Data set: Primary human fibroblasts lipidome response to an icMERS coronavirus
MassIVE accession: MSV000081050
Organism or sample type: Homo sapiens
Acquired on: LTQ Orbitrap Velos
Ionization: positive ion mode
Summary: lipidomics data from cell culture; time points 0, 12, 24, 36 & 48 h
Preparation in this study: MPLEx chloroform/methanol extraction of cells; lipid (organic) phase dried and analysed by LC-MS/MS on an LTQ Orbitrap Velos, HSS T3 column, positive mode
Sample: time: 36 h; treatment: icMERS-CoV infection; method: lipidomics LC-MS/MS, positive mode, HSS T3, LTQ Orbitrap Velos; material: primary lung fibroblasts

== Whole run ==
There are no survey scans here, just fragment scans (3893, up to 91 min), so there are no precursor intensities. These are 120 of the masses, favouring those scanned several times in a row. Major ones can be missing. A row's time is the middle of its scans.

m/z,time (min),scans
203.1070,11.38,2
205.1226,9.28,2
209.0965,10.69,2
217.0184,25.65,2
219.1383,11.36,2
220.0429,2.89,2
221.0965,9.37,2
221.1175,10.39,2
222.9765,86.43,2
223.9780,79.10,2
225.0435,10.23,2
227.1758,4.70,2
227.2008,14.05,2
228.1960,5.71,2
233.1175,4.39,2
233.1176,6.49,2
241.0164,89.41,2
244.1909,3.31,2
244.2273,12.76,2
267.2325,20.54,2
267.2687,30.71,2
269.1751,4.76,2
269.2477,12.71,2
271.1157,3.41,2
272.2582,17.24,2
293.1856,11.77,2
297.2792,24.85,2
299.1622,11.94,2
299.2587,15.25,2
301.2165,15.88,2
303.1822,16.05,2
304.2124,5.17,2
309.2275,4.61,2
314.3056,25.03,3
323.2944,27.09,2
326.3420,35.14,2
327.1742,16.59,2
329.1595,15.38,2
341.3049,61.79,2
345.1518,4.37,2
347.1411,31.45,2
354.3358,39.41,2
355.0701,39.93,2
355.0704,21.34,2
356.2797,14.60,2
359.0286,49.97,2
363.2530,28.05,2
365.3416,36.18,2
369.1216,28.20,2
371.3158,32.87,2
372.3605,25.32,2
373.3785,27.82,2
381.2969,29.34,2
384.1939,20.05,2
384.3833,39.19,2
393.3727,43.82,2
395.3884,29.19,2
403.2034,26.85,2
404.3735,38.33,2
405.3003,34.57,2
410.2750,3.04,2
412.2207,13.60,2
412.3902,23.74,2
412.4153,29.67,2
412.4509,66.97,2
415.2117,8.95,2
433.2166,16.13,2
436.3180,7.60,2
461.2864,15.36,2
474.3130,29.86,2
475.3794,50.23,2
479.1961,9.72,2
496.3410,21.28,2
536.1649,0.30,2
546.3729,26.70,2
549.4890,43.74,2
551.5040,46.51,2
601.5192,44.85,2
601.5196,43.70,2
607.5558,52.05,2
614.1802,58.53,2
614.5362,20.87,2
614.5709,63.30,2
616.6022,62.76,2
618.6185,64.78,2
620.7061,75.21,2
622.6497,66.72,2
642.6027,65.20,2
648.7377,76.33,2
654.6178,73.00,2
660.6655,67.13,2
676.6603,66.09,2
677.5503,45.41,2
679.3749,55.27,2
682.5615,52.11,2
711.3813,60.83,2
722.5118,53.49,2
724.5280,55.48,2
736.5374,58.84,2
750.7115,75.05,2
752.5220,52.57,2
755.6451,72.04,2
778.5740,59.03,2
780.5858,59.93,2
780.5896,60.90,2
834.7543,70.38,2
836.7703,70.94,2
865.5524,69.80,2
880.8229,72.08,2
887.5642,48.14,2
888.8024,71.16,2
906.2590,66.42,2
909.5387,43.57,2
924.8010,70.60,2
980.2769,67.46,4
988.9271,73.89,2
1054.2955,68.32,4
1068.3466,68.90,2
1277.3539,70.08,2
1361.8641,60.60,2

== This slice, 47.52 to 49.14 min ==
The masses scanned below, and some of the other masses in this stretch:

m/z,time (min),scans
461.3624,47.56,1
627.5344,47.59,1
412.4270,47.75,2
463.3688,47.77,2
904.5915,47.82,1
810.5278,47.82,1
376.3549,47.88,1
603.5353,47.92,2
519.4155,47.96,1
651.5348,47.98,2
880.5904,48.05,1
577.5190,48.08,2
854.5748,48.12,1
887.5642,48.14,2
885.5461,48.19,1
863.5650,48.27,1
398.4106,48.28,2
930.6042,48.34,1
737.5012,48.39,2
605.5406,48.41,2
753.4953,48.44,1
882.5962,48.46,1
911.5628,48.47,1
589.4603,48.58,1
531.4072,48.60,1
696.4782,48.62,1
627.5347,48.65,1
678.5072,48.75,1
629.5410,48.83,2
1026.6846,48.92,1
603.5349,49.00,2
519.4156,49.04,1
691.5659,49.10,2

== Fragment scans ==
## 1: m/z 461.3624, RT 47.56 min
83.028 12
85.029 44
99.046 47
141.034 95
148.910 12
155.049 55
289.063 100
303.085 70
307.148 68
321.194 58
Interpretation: Ion formula probably C29H49O4+. This ion alone may not settle the call. Much of the strong signal is not assigned to this ion.

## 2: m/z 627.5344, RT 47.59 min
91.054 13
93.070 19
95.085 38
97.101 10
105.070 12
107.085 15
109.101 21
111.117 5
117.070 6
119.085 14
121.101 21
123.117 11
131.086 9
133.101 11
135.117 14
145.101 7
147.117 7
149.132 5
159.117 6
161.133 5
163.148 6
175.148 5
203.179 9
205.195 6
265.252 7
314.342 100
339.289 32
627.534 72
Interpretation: Assigned product ions: 339.289 C21H39O3+, 95.085 C7H11+. Ion formula probably C41H71O4+. (p = 0.82)

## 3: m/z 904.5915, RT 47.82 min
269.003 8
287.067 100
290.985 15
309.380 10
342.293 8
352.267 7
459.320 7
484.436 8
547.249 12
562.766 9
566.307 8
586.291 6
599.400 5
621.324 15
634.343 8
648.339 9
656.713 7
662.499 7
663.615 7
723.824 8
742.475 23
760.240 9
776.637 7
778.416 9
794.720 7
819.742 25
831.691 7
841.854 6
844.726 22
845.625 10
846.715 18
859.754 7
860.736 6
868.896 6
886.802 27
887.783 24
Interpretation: Fragment formulas: 566.307 C26H49NO10P+, 547.249 C22H44O13P+, 287.067 C12H16O6P+. Tentatively the lipid PI 38:4 (C47H83O13P, [M+NH4]+).

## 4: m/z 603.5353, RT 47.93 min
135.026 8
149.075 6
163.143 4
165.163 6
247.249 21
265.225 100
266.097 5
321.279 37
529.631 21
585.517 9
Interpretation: Ion formula C39H71O4+; adduct and structure open. A better scan would help confirm this. Much of the strong signal is not assigned to this ion.

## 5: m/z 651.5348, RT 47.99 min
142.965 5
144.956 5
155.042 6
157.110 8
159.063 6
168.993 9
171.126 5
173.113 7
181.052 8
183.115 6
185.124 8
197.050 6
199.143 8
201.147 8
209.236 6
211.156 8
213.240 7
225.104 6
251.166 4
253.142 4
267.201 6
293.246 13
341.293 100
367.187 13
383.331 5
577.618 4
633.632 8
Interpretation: Ion formula C43H71O4+; adduct and structure open. A better scan would help confirm this. Much of the strong signal is not assigned to this ion.

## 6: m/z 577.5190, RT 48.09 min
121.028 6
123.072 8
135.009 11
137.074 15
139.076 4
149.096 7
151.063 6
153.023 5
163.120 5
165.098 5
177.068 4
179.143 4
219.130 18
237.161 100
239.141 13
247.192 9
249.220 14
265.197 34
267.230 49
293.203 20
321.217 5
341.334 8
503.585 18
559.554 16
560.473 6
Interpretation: Ion formula C37H69O4+; adduct and structure open. A better scan would help confirm this.

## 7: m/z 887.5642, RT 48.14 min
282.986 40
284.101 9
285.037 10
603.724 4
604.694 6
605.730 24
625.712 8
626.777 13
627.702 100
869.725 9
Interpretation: Ion formula probably C52H80NaO10+. Much of the strong signal is not assigned to this ion.

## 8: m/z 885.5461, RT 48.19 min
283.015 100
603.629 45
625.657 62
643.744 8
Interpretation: Ion C45H83NaO13P+, likely [M+Na]+ of C45H83O13P; structure open. Much of the strong signal is not assigned to this ion.

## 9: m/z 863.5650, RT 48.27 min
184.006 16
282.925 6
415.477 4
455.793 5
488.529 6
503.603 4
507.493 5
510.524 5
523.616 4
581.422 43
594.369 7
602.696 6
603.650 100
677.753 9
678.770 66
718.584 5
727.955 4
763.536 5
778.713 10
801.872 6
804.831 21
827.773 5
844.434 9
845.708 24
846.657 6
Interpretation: Ion formula probably C45H84O13P+. This ion alone may not settle the call. Much of the strong signal is not assigned to this ion.

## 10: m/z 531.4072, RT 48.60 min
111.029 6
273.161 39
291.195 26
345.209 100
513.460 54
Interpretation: Tentatively CCCCCCCCCCCCOC(=O)CCSCCC(=O)OCCCCCCC(O)CCCCC or a related isomer (C30H58O5S, [M+H]+). (p = 0.51)

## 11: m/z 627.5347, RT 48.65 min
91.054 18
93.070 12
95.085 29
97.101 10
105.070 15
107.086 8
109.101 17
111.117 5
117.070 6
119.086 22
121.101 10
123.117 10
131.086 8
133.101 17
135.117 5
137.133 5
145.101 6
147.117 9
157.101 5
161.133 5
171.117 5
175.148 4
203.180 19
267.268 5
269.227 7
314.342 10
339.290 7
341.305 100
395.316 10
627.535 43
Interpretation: Fragment formulas: 341.305 C21H41O3+, 203.180 C15H23+, 133.101 C10H13+, 119.086 C9H11+, 95.085 C7H11+, 91.054 C7H7+. Ion formula probably C41H71O4+.

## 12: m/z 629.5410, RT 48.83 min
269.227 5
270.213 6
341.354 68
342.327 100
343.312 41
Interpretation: Ion formula probably C41H71O4+. The selected precursor is its M+2 isotope peak.

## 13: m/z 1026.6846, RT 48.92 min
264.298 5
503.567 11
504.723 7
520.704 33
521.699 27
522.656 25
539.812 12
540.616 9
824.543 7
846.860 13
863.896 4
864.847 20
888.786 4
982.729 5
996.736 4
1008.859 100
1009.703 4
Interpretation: Ion formula probably C52H98NO18+. The selected precursor is its M+2 isotope peak.

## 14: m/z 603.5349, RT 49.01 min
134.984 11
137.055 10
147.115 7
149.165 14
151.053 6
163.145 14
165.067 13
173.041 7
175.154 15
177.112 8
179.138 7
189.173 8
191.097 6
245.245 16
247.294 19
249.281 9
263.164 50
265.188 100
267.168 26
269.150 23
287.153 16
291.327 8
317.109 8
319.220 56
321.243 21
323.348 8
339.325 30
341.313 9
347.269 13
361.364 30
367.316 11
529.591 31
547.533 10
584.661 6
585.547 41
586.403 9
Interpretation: Assigned product ions: 339.325 C22H43O2+, 263.164 C16H23O3+. Ion formula probably C39H71O4+. Much of the strong signal is not assigned to this ion.

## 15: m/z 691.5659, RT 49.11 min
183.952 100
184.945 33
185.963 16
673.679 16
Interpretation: Likely inorganic or metal-containing ion. (p = 0.65)

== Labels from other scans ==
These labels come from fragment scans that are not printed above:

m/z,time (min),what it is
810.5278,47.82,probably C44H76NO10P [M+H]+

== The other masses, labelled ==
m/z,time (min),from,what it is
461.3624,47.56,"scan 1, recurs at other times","tentatively C29H49O4+ (the spectrum may be mixed) (perhaps background, or a peak's tail)"
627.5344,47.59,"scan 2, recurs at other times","tentatively C41H71O4+ (perhaps background, or a peak's tail)"
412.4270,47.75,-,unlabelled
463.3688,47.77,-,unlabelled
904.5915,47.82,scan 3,"tentatively PI 38:4, C47H83O13P [M+NH4]+"
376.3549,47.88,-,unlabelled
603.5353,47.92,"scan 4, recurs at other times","probably C39H71O4+ (the spectrum may be mixed) (perhaps background, or a peak's tail)"
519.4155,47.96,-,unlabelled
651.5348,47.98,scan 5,probably C43H71O4+ (the spectrum may be mixed)
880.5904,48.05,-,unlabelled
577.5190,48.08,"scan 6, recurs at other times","probably C37H69O4+ (perhaps background, or a peak's tail)"
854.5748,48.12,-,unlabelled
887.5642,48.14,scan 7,tentatively C52H80NaO10+ (the spectrum may be mixed)
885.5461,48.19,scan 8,probably C45H83O13P [M+Na]+ (the spectrum may be mixed)
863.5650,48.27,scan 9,tentatively C45H84O13P+ (the spectrum may be mixed)
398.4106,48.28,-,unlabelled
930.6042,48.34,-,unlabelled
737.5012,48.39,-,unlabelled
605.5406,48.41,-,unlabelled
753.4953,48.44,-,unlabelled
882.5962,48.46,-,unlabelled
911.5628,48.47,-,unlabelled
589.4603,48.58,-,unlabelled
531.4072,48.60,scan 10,"tentatively CCCCCCCCCCCCOC(=O)CCSCCC(=O)OCCCCCCC(O)CCCCC or an isomer, C30H58O5S [M+H]+, usually a lab contaminant"
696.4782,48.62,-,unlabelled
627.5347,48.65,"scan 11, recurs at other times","tentatively C41H71O4+ (perhaps background, or a peak's tail)"
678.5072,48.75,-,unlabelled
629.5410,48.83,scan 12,perhaps an isotope peak of C41H71O4+
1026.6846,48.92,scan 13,perhaps an isotope peak of C52H98NO18+
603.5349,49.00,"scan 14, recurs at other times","tentatively C39H71O4+ (the spectrum may be mixed) (perhaps background, or a peak's tail)"
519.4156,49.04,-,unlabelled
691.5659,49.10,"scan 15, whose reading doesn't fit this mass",unlabelled